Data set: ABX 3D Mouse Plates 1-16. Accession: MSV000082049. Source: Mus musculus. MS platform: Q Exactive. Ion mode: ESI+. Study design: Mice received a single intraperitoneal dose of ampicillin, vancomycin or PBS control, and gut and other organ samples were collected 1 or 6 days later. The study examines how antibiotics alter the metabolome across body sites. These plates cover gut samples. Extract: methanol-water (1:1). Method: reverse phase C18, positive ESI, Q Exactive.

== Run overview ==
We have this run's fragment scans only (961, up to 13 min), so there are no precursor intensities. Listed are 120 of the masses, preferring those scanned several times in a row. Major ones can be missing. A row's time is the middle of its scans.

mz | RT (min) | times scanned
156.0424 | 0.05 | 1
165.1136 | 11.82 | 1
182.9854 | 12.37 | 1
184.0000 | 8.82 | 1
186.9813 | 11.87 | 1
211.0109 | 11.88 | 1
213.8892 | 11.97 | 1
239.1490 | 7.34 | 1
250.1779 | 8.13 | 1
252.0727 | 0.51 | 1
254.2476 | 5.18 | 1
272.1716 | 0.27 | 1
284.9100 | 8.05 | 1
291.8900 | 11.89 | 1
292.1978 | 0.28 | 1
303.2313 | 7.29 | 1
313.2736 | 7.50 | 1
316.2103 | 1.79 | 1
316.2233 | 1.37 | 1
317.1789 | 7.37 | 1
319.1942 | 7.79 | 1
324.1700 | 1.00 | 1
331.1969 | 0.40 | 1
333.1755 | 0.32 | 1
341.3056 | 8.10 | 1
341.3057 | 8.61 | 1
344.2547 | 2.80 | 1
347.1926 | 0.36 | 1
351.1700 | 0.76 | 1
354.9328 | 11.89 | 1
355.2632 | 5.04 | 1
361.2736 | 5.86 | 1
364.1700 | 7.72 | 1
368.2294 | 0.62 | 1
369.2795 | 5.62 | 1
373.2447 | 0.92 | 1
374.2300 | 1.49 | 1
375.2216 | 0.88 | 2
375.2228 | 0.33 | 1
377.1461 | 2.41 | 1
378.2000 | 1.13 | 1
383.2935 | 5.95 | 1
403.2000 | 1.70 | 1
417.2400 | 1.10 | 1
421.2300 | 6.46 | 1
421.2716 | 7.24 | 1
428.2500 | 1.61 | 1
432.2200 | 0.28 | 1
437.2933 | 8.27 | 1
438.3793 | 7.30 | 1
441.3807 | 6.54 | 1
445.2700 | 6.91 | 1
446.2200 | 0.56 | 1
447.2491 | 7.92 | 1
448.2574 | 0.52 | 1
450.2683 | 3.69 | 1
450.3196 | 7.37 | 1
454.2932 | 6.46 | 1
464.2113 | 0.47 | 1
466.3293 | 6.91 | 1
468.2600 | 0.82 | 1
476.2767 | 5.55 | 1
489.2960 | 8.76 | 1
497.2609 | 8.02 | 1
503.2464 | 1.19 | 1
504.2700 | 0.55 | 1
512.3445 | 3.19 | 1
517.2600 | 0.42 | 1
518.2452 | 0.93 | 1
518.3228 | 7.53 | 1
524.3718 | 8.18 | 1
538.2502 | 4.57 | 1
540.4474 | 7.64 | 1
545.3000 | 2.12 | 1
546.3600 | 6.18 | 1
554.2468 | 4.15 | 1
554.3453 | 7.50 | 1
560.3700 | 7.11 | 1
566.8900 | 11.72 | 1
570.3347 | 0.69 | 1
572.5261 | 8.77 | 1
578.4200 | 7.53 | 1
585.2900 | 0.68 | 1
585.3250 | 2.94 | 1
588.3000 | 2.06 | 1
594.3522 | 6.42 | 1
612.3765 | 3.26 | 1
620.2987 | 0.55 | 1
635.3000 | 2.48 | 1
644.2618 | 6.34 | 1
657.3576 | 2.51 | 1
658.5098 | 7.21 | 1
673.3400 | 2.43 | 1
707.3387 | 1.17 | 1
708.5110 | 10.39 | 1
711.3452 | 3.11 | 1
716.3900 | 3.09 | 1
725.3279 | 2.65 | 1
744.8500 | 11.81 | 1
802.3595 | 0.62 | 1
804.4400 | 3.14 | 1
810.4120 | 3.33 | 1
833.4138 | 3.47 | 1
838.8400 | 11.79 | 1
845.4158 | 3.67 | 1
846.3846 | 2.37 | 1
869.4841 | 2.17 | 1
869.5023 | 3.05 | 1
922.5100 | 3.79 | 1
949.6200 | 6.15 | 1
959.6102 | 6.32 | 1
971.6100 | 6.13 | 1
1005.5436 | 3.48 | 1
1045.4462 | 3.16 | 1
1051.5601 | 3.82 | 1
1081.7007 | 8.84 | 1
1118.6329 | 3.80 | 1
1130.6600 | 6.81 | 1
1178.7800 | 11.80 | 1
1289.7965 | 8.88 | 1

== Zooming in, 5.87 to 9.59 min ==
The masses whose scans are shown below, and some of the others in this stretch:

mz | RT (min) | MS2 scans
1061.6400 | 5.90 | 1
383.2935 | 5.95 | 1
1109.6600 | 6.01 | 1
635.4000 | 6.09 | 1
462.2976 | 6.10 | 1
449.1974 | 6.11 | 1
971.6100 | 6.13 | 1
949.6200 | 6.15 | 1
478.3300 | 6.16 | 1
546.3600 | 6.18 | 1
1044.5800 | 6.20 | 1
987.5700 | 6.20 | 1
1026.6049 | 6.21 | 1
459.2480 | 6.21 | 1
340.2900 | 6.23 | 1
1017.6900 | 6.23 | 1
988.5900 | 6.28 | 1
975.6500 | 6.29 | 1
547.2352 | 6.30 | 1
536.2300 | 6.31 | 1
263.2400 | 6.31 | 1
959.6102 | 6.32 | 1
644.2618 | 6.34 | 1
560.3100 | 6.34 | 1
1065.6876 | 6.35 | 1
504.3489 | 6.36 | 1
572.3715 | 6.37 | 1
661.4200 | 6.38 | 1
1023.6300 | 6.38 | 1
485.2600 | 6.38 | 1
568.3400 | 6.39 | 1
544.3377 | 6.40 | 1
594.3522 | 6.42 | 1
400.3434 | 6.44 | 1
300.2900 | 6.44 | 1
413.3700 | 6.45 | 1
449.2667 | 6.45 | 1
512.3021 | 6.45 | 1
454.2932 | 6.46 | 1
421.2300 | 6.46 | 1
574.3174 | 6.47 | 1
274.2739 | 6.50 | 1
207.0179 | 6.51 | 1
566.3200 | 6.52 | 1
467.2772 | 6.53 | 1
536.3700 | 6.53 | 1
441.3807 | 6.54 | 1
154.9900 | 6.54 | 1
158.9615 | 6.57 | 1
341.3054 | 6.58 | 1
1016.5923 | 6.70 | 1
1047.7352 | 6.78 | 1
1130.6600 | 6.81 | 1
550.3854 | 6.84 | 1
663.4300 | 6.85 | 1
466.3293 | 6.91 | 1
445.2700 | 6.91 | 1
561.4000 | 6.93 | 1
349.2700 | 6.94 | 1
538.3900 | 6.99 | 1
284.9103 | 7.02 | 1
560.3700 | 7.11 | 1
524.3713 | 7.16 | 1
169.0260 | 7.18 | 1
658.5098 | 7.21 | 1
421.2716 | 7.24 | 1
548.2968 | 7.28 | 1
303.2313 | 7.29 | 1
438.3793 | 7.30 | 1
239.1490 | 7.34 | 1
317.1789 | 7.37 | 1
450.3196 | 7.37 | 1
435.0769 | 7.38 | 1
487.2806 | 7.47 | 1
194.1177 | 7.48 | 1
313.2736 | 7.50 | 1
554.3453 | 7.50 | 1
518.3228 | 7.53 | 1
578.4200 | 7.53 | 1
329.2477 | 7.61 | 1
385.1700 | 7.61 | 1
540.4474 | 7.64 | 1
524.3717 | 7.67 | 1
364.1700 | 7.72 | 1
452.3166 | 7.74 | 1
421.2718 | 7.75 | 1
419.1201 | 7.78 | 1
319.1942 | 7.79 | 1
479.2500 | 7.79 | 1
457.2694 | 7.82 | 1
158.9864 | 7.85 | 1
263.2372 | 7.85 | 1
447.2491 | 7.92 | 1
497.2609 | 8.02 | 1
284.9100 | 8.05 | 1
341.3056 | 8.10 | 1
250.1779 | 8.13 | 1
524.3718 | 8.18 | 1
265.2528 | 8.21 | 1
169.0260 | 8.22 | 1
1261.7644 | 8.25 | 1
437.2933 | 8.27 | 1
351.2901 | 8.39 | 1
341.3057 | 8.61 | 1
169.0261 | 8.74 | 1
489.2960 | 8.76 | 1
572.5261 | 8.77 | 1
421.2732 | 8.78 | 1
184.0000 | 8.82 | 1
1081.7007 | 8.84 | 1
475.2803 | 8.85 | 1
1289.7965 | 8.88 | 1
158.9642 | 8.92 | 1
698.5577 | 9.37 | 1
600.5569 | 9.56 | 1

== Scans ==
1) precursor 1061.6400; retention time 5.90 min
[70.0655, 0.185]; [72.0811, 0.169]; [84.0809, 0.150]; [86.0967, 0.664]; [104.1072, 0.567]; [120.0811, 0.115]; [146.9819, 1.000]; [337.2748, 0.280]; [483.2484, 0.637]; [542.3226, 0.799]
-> Small ions: 120.0811 C8H10N+, 104.1072 C5H14NO+, 86.0967 C5H12N+, 84.0809 C5H10N+, 72.0811 C4H10N+, 70.0655 C4H8N+. Commonly read as 104.1072 (choline), 86.0967 (leucine or isoleucine immonium), 84.0809 (lysine or pipecolate immonium), though other structures fit.

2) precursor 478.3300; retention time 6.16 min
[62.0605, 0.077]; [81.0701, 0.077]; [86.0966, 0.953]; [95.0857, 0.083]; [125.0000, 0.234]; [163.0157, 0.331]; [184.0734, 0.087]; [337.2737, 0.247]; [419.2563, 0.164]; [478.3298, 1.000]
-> Probably LPC 16:0, C24H50NO7P, as [M+H-H2O]+. (p = 0.80).
Fragment ions:
  m/z 478.3298 C24H49NO6P+ precursor
  m/z 419.2563 C21H40O6P+ (loss of C3H9N)
  m/z 337.2737 C21H37O3+
  m/z 184.0734 C5H15NO4P+
  m/z 163.0157 C5H8O4P+
  m/z 125.0000 C2H6O4P+
  m/z 95.0857 C7H11+
  m/z 86.0966 C5H12N+
  m/z 81.0701 C6H9+
  m/z 62.0605 C2H8NO+

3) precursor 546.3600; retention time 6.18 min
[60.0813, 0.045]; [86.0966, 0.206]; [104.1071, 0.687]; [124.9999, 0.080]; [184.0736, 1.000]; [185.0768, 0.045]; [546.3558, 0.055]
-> Small ions: 104.1071 C5H14NO+, 86.0966 C5H12N+. Commonly read as 104.1071 (choline), though other structures fit.

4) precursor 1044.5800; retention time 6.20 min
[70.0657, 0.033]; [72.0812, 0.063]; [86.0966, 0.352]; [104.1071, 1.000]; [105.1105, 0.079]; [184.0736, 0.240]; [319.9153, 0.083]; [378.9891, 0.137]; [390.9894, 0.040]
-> Small ions: 104.1071 C5H14NO+, 86.0966 C5H12N+, 72.0812 C4H10N+. Commonly read as 104.1071 (choline), though other structures fit.

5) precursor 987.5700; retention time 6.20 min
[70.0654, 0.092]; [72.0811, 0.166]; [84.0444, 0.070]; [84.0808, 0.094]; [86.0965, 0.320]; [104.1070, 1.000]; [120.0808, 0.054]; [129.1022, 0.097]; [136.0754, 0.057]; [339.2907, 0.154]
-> Small ions: 120.0808 C8H10N+, 104.1070 C5H14NO+, 86.0965 C5H12N+, 84.0808 C5H10N+, 84.0444 C4H6NO+, 72.0811 C4H10N+, 70.0654 C4H8N+. Commonly read as 104.1070 (choline), 86.0965 (leucine or isoleucine immonium), though other structures fit.

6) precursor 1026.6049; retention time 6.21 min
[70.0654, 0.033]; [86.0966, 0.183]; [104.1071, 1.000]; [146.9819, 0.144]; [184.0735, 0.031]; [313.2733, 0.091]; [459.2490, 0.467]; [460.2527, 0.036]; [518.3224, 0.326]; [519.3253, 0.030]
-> Small ions: 104.1071 C5H14NO+, 86.0966 C5H12N+. Commonly read as 104.1071 (choline), though other structures fit.

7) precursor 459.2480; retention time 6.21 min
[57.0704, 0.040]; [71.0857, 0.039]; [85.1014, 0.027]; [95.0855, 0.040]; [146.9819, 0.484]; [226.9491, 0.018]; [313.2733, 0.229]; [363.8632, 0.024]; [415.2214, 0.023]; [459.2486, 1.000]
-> Tentative composition C21H41NaO7P+. (p = 0.59).
Fragment ions:
  m/z 459.2486 C21H41NaO7P+ precursor
  m/z 415.2214 C19H37NaO6P+ (loss of C2H4O)
  m/z 313.2733 C19H37O3+ (loss of C2H4NaO4P)
  m/z 146.9819 C2H5NaO4P+
  m/z 95.0855 C7H11+
  m/z 85.1014 C6H13+
  m/z 71.0857 C5H11+
  m/z 57.0704 C4H9+
Structure candidates for C21H41O7P [M+Na]+, most likely first:
  CCCCCCCCCCCCCCCC(=O)OCC(O)COP1(=O)OCCO1 (in silico), p=12%
  something else, p=88%

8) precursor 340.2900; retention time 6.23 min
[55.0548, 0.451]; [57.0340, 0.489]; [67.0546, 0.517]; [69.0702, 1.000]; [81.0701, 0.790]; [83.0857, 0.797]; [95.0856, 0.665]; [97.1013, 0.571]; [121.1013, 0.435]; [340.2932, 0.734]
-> Small ions: 121.1013 C9H13+, 97.1013 C7H13+, 95.0856 C7H11+, 83.0857 C6H11+, 81.0701 C6H9+, 69.0702 C5H9+, 67.0546 C5H7+, 57.0340 C3H5O+, 55.0548 C4H7+.

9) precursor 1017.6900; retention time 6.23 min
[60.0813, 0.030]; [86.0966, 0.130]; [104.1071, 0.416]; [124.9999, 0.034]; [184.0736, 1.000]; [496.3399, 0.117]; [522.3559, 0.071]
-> Small ions: 104.1071 C5H14NO+, 86.0966 C5H12N+. Commonly read as 104.1071 (choline), though other structures fit.

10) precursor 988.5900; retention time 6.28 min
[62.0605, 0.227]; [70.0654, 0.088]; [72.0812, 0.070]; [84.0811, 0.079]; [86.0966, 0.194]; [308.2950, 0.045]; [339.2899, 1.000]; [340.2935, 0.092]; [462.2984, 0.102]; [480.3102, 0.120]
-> Small ions: 86.0966 C5H12N+, 84.0811 C5H10N+, 72.0812 C4H10N+, 70.0654 C4H8N+, 62.0605 C2H8NO+. Commonly read as 86.0966 (leucine or isoleucine immonium), though other structures fit.

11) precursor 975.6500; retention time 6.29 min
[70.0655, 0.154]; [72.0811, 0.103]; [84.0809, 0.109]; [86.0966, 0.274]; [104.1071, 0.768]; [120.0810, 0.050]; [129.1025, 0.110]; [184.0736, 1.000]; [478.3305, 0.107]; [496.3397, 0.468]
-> Small ions: 120.0810 C8H10N+, 104.1071 C5H14NO+, 86.0966 C5H12N+, 84.0809 C5H10N+, 72.0811 C4H10N+, 70.0655 C4H8N+. Commonly read as 104.1071 (choline), 70.0655 (proline immonium), though other structures fit.

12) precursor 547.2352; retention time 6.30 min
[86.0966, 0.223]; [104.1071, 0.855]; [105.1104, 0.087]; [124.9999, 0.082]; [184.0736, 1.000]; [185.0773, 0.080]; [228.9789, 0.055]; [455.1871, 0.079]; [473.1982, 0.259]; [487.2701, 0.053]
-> Small ions: 104.1071 C5H14NO+, 86.0966 C5H12N+. Commonly read as 104.1071 (choline), though other structures fit.

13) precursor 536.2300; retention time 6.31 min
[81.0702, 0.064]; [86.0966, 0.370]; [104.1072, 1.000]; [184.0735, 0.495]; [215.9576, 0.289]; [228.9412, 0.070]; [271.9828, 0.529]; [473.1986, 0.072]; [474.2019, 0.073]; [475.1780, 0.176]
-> Small ions: 104.1072 C5H14NO+, 86.0966 C5H12N+, 81.0702 C6H9+. Commonly read as 104.1072 (choline), though other structures fit.

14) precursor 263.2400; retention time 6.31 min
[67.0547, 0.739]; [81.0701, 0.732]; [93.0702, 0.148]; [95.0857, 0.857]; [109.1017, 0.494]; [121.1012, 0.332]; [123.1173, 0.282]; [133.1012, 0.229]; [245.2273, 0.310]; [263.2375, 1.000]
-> No annotation.

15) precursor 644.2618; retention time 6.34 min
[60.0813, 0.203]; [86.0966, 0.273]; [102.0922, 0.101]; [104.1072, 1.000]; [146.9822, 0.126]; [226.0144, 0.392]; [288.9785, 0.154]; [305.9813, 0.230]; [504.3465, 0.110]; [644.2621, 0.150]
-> Small ions: 104.1072 C5H14NO+, 102.0922 C5H12NO+, 86.0966 C5H12N+, 60.0813 C3H10N+. Commonly read as 104.1072 (choline), 86.0966 (leucine or isoleucine immonium), though other structures fit.

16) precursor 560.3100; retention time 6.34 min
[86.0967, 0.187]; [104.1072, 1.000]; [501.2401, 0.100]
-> Probably LPC 18:1, C26H52NO7P, as [M+K]+. (p = 0.89).
Fragment ions:
  m/z 501.2401 C23H43KO7P+ (loss of C3H9N)
  m/z 104.1072 C5H14NO+
  m/z 86.0967 C5H12N+

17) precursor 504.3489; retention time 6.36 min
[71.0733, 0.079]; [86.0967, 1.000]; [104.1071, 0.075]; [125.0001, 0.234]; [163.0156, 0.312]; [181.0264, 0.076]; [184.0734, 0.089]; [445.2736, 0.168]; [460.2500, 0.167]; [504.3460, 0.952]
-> Small ions: 104.1071 C5H14NO+, 86.0967 C5H12N+.

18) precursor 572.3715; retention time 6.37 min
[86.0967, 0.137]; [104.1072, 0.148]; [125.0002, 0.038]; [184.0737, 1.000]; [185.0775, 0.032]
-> Lipid: LPC 22:4 (C30H54NO7P, [M+H]+). Double-bond position and branching are not determined.
Fragment ions:
  m/z 184.0737 C5H15NO4P+
  m/z 104.1072 C5H14NO+
  m/z 86.0967 C5H12N+

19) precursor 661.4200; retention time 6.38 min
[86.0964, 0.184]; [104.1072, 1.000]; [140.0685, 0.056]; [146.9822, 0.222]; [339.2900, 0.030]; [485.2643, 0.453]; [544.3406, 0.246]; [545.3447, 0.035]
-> Small ions: 104.1072 C5H14NO+, 86.0964 C5H12N+. Commonly read as 104.1072 (choline), 86.0964 (leucine or isoleucine immonium), though other structures fit.

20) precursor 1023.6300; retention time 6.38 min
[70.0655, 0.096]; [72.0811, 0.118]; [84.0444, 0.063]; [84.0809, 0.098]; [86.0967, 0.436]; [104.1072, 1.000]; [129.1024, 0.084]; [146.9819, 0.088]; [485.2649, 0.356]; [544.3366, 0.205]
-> Small ions: 104.1072 C5H14NO+, 86.0967 C5H12N+, 84.0809 C5H10N+, 84.0444 C4H6NO+, 72.0811 C4H10N+, 70.0655 C4H8N+. Commonly read as 104.1072 (choline), 86.0967 (leucine or isoleucine immonium), though other structures fit.

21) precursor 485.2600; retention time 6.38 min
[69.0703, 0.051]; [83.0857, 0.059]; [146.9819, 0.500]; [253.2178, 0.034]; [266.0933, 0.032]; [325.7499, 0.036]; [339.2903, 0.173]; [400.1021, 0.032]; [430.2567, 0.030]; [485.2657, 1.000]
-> Small ions: 83.0857 C6H11+, 69.0703 C5H9+.

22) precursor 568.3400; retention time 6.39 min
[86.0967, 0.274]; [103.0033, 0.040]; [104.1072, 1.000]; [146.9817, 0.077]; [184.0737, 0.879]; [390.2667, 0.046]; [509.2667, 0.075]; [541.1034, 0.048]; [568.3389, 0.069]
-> Tentative composition C28H52NNaO7P+. (p = 0.77). Class: Glycerophospholipids.
Fragment ions:
  m/z 568.3389 C28H52NNaO7P+ precursor
  m/z 509.2667 C25H43NaO7P+ (loss of C3H9N)
  m/z 146.9817 C2H5NaO4P+
  m/z 104.1072 C5H14NO+
  m/z 103.0033 C3H3O4+
  m/z 86.0967 C5H12N+

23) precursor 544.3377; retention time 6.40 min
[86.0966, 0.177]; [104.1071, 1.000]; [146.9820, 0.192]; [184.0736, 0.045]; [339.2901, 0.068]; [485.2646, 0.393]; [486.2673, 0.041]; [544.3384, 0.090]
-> Appears at about the same time as scan 16, and together they fit one molecule, C26H52NO7P, as [M+K]+ there and [M+Na]+ here. LPC 18:1, C26H52NO7P, [M+Na]+ (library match).
Fragment ions:
  m/z 544.3384 C26H52NNaO7P+ precursor
  m/z 485.2646 C23H43NaO7P+ (loss of C3H9N)
  m/z 339.2901 C21H39O3+
  m/z 146.9820 C2H5NaO4P+
  m/z 104.1071 C5H14NO+
  m/z 86.0966 C5H12N+

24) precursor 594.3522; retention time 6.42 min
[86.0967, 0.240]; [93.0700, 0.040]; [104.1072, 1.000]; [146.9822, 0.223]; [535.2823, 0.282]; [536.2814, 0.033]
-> Elutes with scan 18, and the two masses fit one molecule, C30H54NO7P, as [M+H]+ there and [M+Na]+ here. A weak lead: LPC 22:4, C30H54NO7P, [M+Na]+. (p = 0.62).
Fragment ions:
  m/z 535.2823 C27H45NaO7P+ (loss of C3H9N)
  m/z 146.9822 C2H5NaO4P+
  m/z 104.1072 C5H14NO+
  m/z 86.0967 C5H12N+

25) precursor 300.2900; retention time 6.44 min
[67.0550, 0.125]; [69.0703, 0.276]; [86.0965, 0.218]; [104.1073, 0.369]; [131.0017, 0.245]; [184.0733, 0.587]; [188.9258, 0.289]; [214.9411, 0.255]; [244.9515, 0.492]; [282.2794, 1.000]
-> Precursor loses H2O to 282.2794. Small ions: 104.1073 C5H14NO+, 86.0965 C5H12N+, 69.0703 C5H9+, 67.0550 C5H7+. Commonly read as 104.1073 (choline), though other structures fit.

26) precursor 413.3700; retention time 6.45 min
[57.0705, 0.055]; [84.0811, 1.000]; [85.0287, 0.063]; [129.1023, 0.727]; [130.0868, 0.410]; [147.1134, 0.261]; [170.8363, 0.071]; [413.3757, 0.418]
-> Small ions: 147.1134 C6H15N2O2+, 130.0868 C6H12NO2+, 85.0287 C4H5O2+, 84.0811 C5H10N+, 57.0705 C4H9+. Commonly read as 84.0811 (lysine or pipecolate immonium), though other structures fit.

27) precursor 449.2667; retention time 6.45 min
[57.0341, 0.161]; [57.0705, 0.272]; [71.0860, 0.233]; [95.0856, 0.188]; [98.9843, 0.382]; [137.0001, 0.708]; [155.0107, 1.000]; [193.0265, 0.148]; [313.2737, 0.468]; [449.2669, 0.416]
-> Tentative composition C22H42O7P+. Another ion of the same compound would help confirm this. (p = 0.66).
Fragment ions:
  m/z 449.2669 C22H42O7P+ precursor
  m/z 313.2737 C19H37O3+ (loss of C3H5O4P)
  m/z 193.0265 C6H10O5P+
  m/z 155.0107 C3H8O5P+
  m/z 137.0001 C3H6O4P+
  m/z 98.9843 H4O4P+
  m/z 95.0856 C7H11+
  m/z 71.0860 C5H11+
  m/z 57.0705 C4H9+
  m/z 57.0341 C3H5O+

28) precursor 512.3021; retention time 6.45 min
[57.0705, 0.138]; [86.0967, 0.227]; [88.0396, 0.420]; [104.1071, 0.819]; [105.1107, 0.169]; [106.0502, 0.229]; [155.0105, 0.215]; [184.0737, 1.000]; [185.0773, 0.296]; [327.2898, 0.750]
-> Small ions: 106.0502 C3H8NO3+, 104.1071 C5H14NO+, 88.0396 C3H6NO2+, 86.0967 C5H12N+, 57.0705 C4H9+. Commonly read as 104.1071 (choline), though other structures fit.

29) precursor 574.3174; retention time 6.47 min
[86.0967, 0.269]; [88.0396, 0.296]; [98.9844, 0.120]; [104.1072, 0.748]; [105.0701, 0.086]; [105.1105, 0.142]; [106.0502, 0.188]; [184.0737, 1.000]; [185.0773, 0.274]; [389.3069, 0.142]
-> Probably LPS 22:4, C28H48NO9P, as [M+H]+. (p = 0.72).
Fragment ions:
  m/z 389.3069 C25H41O3+ (loss of C3H8NO6P)
  m/z 184.0737 C5H15NO4P+
  m/z 106.0502 C3H8NO3+
  m/z 105.0701 C8H9+
  m/z 104.1072 C5H14NO+
  m/z 98.9844 H4O4P+
  m/z 88.0396 C3H6NO2+
  m/z 86.0967 C5H12N+

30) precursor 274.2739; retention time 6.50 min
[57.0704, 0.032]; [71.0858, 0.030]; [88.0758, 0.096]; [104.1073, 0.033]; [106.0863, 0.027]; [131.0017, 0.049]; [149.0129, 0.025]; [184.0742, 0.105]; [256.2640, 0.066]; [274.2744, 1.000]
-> Precursor loses H2O to 256.2640. Small ions: 106.0863 C4H12NO2+, 104.1073 C5H14NO+, 88.0758 C4H10NO+, 71.0858 C5H11+, 57.0704 C4H9+. Commonly read as 104.1073 (choline), though other structures fit.

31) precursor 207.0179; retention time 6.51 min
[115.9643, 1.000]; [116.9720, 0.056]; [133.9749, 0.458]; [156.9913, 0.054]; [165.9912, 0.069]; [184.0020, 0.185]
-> Likely inorganic or metal-containing ion. A better scan would help confirm this. (p = 0.78)

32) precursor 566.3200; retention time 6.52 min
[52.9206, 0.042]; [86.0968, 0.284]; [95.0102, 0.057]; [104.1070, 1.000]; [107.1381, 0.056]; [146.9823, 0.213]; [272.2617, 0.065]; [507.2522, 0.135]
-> A weak lead: LPC 20:4, C28H50NO7P, [M+Na]+. (p = 0.54).
Fragment ions:
  m/z 146.9823 C2H5NaO4P+
  m/z 104.1070 C5H14NO+
  m/z 95.0102 C3H4NaO2+
  m/z 86.0968 C5H12N+

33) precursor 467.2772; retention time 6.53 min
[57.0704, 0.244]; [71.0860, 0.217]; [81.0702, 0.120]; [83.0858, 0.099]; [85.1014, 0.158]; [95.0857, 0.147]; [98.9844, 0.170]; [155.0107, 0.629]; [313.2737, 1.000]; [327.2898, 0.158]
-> Tentative composition C22H44O8P+. (p = 0.68). Class: Glycerophospholipids.
Fragment ions:
  m/z 327.2898 C20H39O3+ (loss of C2H5O5P)
  m/z 313.2737 C19H37O3+ (loss of C3H7O5P)
  m/z 155.0107 C3H8O5P+
  m/z 98.9844 H4O4P+
  m/z 95.0857 C7H11+
  m/z 85.1014 C6H13+
  m/z 83.0858 C6H11+
  m/z 81.0702 C6H9+
  m/z 71.0860 C5H11+
  m/z 57.0704 C4H9+

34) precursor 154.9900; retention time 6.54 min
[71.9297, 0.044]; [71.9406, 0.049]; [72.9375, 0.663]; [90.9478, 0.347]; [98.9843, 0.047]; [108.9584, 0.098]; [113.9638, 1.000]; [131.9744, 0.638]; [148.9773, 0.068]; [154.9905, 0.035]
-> Likely inorganic or metal-containing ion. (p = 0.80)

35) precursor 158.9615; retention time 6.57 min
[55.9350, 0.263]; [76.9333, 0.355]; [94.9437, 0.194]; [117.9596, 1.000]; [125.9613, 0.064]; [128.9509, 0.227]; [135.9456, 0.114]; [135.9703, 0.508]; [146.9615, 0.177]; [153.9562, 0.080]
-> Likely salt cluster ion. (p = 0.80)

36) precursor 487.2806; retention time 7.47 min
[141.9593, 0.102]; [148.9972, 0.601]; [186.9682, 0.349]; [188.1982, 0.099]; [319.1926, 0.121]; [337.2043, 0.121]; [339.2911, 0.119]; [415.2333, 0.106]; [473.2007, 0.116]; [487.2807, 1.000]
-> Tentative composition C23H45NaO7P+. A better scan would help confirm this.

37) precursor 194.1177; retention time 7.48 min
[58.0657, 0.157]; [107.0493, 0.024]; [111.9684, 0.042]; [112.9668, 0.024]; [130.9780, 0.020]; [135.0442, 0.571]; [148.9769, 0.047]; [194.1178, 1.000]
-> [M]+ of C11H16NO2; best candidate, uncertain: (4-carboxyphenyl)methyl-trimethylazanium, C[N+](C)(C)Cc1ccc(C(=O)O)cc1. (p = 0.57).
Fragment ions:
  m/z 194.1178 C11H16NO2+ precursor
  m/z 135.0442 C8H7O2+ (loss of C3H9N)
  m/z 107.0493 C7H7O+ (loss of C4H9NO)
  m/z 58.0657 C3H8N+ (loss of C8H8O2)
Structure candidates for C11H16NO2 [M]+, most likely first:
  (4-carboxyphenyl)methyl-trimethylazanium, C[N+](C)(C)Cc1ccc(C(=O)O)cc1, p=57%
  (3-carboxyphenyl)methyl-trimethylazanium, C[N+](C)(C)Cc1cccc(C(=O)O)c1, p=6%
  something else, p=37%

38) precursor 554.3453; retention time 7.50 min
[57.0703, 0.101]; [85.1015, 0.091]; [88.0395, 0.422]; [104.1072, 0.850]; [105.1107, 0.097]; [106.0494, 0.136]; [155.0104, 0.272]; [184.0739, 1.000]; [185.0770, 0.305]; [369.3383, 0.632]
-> Probably LPS 20:0, C26H52NO9P, as [M+H]+. (p = 0.81).
Fragment ions:
  m/z 369.3383 C23H45O3+ (loss of C3H8NO6P)
  m/z 184.0739 C5H15NO4P+
  m/z 155.0104 C3H8O5P+
  m/z 106.0494 C3H8NO3+
  m/z 104.1072 C5H14NO+
  m/z 88.0395 C3H6NO2+
  m/z 85.1015 C6H13+
  m/z 57.0703 C4H9+

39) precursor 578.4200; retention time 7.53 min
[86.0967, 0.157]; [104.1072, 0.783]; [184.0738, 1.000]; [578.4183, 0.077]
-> [M+H]+ of LPC 22:1, C30H60NO7P. (p = 0.95).
Fragment ions:
  m/z 578.4183 C30H61NO7P+ precursor
  m/z 184.0738 C5H15NO4P+
  m/z 104.1072 C5H14NO+
  m/z 86.0967 C5H12N+

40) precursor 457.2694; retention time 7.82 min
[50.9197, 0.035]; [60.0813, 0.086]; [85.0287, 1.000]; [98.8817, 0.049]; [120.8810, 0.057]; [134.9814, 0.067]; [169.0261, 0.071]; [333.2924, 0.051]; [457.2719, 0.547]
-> Composition C29H38NaO3+; not identified further. Another ion of the same compound would help confirm this. (p = 0.90).
Fragment ions:
  m/z 457.2719 C29H38NaO3+ precursor
  m/z 169.0261 C9H6NaO2+
  m/z 85.0287 C4H5O2+

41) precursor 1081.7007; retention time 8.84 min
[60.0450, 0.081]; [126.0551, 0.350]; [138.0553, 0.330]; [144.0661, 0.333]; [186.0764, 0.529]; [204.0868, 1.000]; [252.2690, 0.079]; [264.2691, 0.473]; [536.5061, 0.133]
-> Composition C54H101N2O19+; not identified further. (p = 0.96). Class: Sphingolipids.
Fragment ions:
  m/z 264.2691 C18H34N+
  m/z 252.2690 C17H34N+
  m/z 204.0868 C8H14NO5+
  m/z 186.0764 C8H12NO4+
  m/z 144.0661 C6H10NO3+
  m/z 138.0553 C7H8NO2+
  m/z 126.0551 C6H8NO2+
  m/z 60.0450 C2H6NO+

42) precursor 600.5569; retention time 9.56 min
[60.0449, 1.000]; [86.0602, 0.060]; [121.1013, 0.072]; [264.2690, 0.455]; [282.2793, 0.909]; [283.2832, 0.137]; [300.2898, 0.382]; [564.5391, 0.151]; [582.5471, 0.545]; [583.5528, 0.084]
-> Ion C36H74NO5+, likely [M+H]+ of C36H73NO5; structure open. (p = 0.97).
Fragment ions:
  m/z 582.5471 C36H72NO4+ (loss of H2O)
  m/z 300.2898 C18H38NO2+
  m/z 282.2793 C18H36NO+
  m/z 264.2690 C18H34N+
  m/z 121.1013 C9H13+
  m/z 86.0602 C4H8NO+
  m/z 60.0449 C2H6NO+

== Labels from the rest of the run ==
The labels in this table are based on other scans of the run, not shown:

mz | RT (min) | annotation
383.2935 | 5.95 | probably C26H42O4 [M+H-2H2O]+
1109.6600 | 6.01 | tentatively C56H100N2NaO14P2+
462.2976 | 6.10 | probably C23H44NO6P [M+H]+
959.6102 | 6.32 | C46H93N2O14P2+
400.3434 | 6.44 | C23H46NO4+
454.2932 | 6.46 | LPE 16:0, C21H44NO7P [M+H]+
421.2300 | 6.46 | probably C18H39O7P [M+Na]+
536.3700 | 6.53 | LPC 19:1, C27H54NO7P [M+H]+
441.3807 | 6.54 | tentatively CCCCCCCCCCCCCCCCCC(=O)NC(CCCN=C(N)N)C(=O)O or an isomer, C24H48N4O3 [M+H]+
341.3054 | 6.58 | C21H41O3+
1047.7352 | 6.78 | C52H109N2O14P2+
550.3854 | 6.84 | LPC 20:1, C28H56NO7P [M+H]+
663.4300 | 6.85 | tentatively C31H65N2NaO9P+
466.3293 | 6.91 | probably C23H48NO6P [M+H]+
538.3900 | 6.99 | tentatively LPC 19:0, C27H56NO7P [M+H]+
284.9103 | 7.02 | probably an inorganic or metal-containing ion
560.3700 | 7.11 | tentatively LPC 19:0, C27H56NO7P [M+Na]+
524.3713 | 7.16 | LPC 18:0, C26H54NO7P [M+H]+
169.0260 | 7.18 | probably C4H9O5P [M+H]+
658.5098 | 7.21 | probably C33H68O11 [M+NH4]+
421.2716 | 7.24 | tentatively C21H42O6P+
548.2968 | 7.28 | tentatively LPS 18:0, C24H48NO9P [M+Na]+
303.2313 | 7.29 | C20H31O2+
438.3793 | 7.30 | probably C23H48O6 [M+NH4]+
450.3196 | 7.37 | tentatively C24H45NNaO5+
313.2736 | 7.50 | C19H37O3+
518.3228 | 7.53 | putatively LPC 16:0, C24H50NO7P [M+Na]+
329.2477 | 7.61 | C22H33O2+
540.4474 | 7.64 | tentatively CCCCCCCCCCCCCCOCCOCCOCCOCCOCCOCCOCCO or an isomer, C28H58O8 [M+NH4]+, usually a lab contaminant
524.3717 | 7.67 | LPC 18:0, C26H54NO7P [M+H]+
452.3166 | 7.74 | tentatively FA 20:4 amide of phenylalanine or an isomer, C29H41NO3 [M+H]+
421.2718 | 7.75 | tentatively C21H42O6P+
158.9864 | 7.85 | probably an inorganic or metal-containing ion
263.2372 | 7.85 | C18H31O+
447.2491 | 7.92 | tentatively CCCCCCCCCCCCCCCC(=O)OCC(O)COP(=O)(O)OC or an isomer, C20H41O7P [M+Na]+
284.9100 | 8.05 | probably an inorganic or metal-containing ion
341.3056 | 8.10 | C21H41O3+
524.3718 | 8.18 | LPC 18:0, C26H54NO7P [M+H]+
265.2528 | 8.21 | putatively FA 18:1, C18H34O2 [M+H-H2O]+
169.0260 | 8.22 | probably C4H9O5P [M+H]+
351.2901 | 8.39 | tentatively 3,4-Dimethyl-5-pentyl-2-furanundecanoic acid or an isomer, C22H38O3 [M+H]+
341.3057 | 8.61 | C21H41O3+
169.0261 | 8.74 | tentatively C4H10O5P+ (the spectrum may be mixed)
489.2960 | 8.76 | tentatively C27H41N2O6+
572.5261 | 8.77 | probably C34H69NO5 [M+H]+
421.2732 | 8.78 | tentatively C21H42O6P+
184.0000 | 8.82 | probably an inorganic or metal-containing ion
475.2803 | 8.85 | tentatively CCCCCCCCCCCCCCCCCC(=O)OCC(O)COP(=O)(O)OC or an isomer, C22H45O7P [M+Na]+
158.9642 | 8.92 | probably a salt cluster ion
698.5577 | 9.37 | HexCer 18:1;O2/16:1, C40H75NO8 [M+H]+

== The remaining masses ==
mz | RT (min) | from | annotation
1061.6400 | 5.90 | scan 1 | unknown
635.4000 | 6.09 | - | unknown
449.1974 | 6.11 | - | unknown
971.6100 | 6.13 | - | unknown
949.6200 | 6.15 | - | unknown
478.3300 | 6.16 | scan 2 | likely LPC 16:0, C24H50NO7P [M+H-H2O]+
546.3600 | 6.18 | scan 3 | unknown
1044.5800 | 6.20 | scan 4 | unknown
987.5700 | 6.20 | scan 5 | unknown
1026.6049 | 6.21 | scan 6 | unknown
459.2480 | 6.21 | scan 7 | tentatively C21H41NaO7P+
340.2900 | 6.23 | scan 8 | unknown
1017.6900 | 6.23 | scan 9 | unknown
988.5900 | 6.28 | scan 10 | unknown
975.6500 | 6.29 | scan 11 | unknown
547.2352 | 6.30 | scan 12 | unknown
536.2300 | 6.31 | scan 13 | unknown
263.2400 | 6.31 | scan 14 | unknown
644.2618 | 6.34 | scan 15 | unknown
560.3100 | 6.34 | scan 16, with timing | probably [M+K]+ of the molecule that gives 544.3377 (putatively LPC 18:1)
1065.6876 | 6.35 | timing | probably [2M+Na]+ of the molecule that gives 544.3377 (putatively LPC 18:1)
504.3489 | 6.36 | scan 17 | unknown
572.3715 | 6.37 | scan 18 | LPC 22:4, C30H54NO7P [M+H]+
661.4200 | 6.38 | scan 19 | unknown
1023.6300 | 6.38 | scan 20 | unknown
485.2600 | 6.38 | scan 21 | unknown
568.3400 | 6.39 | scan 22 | tentatively C28H52NNaO7P+
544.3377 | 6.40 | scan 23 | putatively LPC 18:1, C26H52NO7P [M+Na]+
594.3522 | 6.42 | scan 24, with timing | probably [M+Na]+ of the molecule that gives 572.3715 (LPC 22:4)
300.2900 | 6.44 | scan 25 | unknown
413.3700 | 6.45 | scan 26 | unknown
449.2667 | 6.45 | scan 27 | tentatively C22H42O7P+
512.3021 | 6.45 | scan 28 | unknown
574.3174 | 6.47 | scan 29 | likely LPS 22:4, C28H48NO9P [M+H]+
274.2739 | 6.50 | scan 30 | unknown
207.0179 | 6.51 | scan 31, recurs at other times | probably an inorganic or metal-containing ion (perhaps background, or a peak's tail)
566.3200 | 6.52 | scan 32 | tentatively LPC 20:4, C28H50NO7P [M+Na]+
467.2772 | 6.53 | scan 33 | tentatively C22H44O8P+
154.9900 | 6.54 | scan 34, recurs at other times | probably an inorganic or metal-containing ion (perhaps background, or a peak's tail)
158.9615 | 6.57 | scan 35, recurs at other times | probably a salt cluster ion (perhaps background, or a peak's tail)
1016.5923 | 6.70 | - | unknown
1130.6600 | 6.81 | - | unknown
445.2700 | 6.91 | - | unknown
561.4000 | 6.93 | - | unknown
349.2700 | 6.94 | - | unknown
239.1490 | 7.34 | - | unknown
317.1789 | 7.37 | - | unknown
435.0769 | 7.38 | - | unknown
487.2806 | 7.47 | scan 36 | tentatively C23H45NaO7P+
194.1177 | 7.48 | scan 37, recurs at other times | tentatively (4-carboxyphenyl)methyl-trimethylazanium, C11H16NO2 [M]+, usually a lab contaminant (perhaps background, or a peak's tail)
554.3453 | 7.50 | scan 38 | likely LPS 20:0, C26H52NO9P [M+H]+
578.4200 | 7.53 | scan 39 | LPC 22:1, C30H60NO7P [M+H]+
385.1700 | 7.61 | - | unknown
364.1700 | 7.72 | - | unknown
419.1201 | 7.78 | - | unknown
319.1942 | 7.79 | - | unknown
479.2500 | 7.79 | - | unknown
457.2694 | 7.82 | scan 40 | probably C29H38NaO3+
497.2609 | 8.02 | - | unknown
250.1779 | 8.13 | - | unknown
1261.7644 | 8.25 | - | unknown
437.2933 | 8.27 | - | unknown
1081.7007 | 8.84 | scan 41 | C54H101N2O19+
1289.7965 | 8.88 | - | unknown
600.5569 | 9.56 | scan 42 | probably C36H73NO5 [M+H]+

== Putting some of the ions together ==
- At 6.37 min, 2 masses probably come from one molecule, LPC 22:4 (C30H54NO7P): 572.3715 [M+H]+ and 594.3522 [M+Na]+.
- At 6.40 min, 3 masses probably come from one molecule, putatively LPC 18:1 (C26H52NO7P): 544.3377 [M+Na]+, 560.3100 [M+K]+ and 1065.6876 [2M+Na]+.